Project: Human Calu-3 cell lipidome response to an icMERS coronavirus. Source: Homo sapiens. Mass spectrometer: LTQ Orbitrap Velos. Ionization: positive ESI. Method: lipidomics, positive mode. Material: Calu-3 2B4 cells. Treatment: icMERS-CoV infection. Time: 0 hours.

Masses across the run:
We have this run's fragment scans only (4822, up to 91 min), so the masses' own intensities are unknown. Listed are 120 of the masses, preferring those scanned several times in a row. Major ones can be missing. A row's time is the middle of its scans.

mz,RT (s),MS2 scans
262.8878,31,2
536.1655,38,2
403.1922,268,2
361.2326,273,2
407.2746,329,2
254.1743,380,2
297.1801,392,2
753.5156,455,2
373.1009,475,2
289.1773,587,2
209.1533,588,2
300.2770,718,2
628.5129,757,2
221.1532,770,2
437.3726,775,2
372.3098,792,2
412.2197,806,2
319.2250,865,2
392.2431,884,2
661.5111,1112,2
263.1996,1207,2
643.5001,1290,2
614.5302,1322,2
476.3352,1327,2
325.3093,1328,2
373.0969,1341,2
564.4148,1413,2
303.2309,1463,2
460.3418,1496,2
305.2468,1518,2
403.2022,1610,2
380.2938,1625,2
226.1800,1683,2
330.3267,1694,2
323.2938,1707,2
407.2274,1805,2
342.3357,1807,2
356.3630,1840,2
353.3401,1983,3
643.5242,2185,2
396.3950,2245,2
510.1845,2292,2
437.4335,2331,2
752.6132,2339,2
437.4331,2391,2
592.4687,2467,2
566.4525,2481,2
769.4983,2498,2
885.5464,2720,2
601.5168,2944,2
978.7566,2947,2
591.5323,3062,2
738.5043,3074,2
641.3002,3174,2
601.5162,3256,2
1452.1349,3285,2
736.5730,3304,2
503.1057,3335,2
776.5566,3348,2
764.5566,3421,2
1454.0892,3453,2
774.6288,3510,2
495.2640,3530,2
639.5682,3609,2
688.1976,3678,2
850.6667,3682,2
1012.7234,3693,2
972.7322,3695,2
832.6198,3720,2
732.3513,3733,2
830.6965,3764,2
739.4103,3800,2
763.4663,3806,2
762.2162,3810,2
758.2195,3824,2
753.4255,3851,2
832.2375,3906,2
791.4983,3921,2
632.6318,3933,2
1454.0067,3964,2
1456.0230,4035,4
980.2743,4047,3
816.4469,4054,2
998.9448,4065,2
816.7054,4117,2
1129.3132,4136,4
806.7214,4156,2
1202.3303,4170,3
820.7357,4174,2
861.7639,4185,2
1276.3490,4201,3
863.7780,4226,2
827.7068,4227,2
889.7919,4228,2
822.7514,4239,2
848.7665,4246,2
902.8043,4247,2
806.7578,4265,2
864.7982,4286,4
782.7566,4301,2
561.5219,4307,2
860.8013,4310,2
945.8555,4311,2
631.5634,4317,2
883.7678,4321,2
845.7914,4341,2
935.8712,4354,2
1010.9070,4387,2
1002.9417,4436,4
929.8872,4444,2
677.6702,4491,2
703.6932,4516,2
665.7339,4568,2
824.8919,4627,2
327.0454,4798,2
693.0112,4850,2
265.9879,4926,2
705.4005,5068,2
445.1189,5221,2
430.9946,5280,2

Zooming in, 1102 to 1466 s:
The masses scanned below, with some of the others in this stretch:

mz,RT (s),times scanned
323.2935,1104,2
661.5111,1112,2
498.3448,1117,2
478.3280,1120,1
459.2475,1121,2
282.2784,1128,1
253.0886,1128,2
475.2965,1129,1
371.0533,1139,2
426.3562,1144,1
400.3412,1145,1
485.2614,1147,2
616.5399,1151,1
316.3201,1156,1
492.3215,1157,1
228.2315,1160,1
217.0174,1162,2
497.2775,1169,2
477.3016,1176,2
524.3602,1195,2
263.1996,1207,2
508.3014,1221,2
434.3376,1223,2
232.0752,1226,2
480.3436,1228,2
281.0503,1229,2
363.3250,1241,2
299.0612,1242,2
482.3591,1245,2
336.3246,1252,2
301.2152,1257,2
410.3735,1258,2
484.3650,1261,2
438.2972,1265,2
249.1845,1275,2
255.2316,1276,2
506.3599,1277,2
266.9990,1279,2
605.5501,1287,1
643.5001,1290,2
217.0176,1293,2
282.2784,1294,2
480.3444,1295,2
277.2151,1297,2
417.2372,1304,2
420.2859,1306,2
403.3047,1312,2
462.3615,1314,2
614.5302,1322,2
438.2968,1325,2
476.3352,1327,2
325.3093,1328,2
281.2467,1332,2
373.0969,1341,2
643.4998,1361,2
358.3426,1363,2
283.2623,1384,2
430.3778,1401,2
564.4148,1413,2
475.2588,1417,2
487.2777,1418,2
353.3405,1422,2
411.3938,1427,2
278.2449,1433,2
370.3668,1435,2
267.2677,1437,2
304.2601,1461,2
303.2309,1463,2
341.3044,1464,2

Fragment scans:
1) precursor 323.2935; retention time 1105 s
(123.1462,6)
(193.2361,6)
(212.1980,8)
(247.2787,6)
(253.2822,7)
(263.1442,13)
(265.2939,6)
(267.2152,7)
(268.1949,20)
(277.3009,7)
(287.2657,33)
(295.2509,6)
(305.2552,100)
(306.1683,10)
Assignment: The ion is C21H39O2+. A better scan would help confirm this. Much of the strong signal is not assigned to this ion.

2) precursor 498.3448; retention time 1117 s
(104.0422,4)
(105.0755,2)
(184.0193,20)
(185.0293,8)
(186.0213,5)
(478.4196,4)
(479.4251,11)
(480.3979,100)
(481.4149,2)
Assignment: Best ion formula, uncertain: C24H51NO7P+. What was isolated is the M+2 isotope of that ion.

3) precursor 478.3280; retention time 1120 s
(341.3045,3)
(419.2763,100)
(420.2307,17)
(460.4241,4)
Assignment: The ion is C24H49NO6P+. A better scan would help confirm this.

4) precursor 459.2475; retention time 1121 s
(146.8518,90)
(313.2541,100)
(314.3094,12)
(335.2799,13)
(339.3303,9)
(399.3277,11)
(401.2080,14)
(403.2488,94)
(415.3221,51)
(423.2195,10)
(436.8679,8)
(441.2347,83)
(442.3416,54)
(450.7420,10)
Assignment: Best ion formula, uncertain: C25H35N2O6+.

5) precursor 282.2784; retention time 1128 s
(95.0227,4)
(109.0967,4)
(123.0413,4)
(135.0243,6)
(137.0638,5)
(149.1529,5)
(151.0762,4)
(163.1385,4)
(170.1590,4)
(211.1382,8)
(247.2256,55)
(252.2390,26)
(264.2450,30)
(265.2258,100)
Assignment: Best ion formula, uncertain: C18H36NO+. Much of the strong signal is not assigned to this ion.

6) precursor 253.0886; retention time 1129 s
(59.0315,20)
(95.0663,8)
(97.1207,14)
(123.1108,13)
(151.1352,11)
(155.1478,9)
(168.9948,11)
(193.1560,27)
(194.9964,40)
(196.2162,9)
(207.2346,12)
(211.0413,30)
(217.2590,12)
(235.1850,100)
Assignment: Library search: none. No confident formula. Mass differences fit C3H6 to 211.0413.

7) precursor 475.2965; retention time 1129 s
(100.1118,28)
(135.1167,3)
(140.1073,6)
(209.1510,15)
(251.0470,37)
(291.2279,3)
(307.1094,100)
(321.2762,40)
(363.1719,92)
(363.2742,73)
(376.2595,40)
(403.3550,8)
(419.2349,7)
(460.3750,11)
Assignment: Best ion formula, uncertain: C28H44O4P+. Likely class: Organic phosphoric acids and derivatives.
Peaks:
- 251.0470: C12H12O4P+
- 307.1094: C16H20O4P+
- 363.1719: C20H28O4P+
- 419.2349: C24H36O4P+ loss of C4H8
Chance of each structure for C28H43O4P [M+H]+:
- 22% bis(2,4-ditert-butylphenyl) hydrogen phosphate, CC(C)(C)c1ccc(OP(=O)(O)Oc2ccc(C(C)(C)C)cc2C(C)(C)C)c(C(C)(C)C)c1
- 14% CC(C)(C)CC(C)(C)c1ccc(OP(=O)(O)Oc2ccc(C(C)(C)CC(C)(C)C)cc2)cc1
- 64% not listed

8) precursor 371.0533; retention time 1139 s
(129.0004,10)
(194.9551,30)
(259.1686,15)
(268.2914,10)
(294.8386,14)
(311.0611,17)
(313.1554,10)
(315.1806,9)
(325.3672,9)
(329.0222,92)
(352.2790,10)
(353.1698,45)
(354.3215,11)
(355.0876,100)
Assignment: Likely metal adduct ion. A better scan would help confirm this.

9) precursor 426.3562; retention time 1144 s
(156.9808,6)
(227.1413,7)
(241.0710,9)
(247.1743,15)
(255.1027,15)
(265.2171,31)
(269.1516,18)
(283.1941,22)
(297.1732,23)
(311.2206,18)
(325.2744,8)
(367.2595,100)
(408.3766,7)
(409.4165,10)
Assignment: Best ion formula, uncertain: C25H48NO4+. Much of the strong signal is not assigned to this ion.

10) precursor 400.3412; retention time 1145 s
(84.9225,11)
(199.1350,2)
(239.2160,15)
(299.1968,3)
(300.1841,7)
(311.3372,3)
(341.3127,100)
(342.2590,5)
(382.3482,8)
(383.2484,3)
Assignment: Best ion formula, uncertain: C23H46NO4+. Much of the strong signal is not assigned to this ion.

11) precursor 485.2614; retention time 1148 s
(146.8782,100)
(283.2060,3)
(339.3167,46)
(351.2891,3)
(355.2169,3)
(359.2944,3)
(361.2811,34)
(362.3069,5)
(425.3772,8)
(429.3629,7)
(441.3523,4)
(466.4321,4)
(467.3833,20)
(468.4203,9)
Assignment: Best ion formula, uncertain: C23H43NaO7P+. A better scan would help confirm this. Much of the strong signal is not assigned to this ion.

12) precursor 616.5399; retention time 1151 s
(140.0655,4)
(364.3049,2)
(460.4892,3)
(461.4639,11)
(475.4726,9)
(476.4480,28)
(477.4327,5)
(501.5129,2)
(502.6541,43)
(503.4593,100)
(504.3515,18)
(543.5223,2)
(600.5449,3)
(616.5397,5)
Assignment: Likely inorganic or metal-containing ion. A better scan would help confirm this.

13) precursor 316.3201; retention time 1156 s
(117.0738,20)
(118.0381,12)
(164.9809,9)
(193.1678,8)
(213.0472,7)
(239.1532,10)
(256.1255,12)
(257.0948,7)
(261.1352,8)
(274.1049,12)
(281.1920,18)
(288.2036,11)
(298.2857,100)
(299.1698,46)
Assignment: The ion is C19H42NO2+.

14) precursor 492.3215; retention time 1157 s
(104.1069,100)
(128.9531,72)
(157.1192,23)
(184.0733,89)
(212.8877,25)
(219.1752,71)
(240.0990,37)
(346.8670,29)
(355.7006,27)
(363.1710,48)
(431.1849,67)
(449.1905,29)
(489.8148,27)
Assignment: Best ion formula, uncertain: C28H47NO4P+. This ion alone may not settle the call.

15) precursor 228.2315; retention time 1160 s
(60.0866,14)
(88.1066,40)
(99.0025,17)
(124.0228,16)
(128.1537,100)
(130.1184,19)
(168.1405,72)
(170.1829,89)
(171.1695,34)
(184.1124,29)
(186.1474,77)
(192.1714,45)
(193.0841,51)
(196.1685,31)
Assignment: Best ion formula, uncertain: C14H30NO+. A better scan would help confirm this. Much of the strong signal is not assigned to this ion.

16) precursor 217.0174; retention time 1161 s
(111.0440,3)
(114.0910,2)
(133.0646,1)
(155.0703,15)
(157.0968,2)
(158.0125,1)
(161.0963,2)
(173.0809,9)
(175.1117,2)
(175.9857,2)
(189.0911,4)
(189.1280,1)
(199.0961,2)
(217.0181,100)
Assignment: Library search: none. No confident formula. By mass alone: 111.0440 C6H7O2+.

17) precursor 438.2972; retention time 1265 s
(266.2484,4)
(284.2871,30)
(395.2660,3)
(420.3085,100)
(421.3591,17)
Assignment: The ion is C21H45NO6P+. A better scan would help confirm this. Much of the strong signal is not assigned to this ion.

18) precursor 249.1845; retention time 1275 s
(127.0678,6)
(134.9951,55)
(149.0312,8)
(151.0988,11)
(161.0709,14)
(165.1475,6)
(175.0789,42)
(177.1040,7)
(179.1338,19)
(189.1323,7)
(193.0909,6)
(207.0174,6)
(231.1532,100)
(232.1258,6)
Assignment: The ion is C16H25O2+. A better scan would help confirm this. Much of the strong signal is not assigned to this ion.

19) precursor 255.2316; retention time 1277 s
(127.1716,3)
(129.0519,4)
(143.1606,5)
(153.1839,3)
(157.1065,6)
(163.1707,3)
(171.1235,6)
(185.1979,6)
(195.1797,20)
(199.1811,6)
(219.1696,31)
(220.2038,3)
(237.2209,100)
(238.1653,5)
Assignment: Ion C16H31O2+, likely [M+H]+ of C16H30O2; structure open.
Peaks:
- 237.2209: C16H29O+ loss of H2O

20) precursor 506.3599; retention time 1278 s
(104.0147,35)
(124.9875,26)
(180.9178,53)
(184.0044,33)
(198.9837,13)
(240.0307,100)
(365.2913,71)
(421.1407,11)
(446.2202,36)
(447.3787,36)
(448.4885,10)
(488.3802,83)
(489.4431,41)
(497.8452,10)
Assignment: Best ion formula, uncertain: C26H53NO6P+. A better scan would help confirm this.

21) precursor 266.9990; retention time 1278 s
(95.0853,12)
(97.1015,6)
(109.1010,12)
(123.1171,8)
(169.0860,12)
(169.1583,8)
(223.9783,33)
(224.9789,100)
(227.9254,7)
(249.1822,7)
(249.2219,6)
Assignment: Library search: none. No confident formula.

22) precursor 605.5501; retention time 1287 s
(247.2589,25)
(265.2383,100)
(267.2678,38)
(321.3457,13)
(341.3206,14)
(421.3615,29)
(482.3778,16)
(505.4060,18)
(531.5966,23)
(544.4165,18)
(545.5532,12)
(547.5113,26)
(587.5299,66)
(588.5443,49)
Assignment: Best ion formula, uncertain: C39H73O4+. A better scan would help confirm this.

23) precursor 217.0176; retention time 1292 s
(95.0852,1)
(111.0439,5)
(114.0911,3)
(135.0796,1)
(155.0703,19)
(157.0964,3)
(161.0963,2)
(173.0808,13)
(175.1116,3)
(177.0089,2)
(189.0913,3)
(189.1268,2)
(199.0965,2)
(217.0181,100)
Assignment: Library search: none. No confident formula.

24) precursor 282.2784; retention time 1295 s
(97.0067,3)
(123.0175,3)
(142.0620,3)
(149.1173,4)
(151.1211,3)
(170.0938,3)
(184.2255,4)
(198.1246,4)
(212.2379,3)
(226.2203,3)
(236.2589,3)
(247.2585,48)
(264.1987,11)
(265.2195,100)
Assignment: Best ion formula, uncertain: C18H36NO+. Much of the strong signal is not assigned to this ion.

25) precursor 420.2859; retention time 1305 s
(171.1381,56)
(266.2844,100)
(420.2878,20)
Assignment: Best ion formula, uncertain: C21H43NO5P+. This ion alone may not settle the call.
Peaks:
- 171.1381: C10H19O2+
- 266.2844: C18H36N+
- 420.2878: precursor

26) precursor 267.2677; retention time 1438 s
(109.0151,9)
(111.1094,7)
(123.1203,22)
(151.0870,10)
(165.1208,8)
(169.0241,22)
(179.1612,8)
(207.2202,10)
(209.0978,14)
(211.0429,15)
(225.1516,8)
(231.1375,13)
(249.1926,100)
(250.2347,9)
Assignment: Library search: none. No confident formula.

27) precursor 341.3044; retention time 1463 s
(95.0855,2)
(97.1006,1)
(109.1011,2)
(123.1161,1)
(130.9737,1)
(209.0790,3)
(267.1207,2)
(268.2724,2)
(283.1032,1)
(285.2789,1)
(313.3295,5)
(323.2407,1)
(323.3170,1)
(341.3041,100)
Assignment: Best ion formula, uncertain: C21H41O3+.

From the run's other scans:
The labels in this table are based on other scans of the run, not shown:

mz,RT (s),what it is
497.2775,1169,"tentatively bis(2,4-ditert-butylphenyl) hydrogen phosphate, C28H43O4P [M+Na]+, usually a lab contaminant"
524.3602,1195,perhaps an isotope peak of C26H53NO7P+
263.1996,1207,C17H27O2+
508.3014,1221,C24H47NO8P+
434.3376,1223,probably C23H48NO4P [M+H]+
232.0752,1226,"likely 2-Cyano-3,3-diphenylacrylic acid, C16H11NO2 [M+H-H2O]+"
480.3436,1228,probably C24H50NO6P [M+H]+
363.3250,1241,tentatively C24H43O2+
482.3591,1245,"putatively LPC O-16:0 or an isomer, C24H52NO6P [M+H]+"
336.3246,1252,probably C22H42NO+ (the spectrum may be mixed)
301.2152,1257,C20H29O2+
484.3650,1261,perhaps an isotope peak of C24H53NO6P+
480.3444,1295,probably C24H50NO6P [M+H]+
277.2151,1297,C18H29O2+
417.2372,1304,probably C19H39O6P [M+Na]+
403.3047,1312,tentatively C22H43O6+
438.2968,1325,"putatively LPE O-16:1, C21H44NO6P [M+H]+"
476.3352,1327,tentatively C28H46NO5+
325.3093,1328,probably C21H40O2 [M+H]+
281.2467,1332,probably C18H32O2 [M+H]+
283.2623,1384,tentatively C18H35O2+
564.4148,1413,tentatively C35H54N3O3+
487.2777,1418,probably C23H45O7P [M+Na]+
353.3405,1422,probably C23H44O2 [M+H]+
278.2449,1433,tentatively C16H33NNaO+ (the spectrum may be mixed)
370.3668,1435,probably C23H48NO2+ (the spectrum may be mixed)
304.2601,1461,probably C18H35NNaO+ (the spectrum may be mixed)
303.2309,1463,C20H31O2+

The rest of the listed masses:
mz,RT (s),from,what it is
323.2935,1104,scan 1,probably C21H39O2+ (the spectrum may be mixed)
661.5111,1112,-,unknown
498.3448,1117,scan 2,perhaps an isotope peak of C24H51NO7P+
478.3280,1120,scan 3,probably C24H49NO6P+
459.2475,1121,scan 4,tentatively C25H35N2O6+
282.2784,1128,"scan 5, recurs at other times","tentatively C18H36NO+ (the spectrum may be mixed) (perhaps background, or a peak's tail)"
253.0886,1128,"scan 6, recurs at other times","unknown (perhaps background, or a peak's tail)"
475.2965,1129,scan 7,tentatively C28H44O4P+
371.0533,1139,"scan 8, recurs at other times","probably a metal adduct ion (perhaps background, or a peak's tail)"
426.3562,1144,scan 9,tentatively C25H48NO4+ (the spectrum may be mixed)
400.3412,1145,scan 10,tentatively C23H46NO4+ (the spectrum may be mixed)
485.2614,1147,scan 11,tentatively C23H43NaO7P+ (the spectrum may be mixed)
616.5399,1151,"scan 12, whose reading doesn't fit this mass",unknown
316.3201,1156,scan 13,probably C19H42NO2+
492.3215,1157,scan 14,tentatively C28H47NO4P+
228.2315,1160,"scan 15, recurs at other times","tentatively C14H30NO+ (the spectrum may be mixed) (perhaps background, or a peak's tail)"
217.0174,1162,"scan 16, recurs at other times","unknown (perhaps background, or a peak's tail)"
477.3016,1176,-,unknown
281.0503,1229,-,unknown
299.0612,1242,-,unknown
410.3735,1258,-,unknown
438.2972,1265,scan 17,probably C21H45NO6P+ (the spectrum may be mixed)
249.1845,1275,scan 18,probably C16H25O2+ (the spectrum may be mixed)
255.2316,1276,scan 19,probably C16H30O2 [M+H]+
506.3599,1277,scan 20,tentatively C26H53NO6P+
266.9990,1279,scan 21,unknown
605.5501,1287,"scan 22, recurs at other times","tentatively C39H73O4+ (perhaps background, or a peak's tail)"
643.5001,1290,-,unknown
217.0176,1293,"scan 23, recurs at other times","unknown (perhaps background, or a peak's tail)"
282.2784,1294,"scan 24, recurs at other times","tentatively C18H36NO+ (the spectrum may be mixed) (perhaps background, or a peak's tail)"
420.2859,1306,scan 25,tentatively C21H43NO5P+
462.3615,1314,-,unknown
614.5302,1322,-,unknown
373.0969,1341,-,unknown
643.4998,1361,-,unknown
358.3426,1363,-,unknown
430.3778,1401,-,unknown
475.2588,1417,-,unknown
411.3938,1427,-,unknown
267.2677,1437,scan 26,unknown
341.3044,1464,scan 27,tentatively C21H41O3+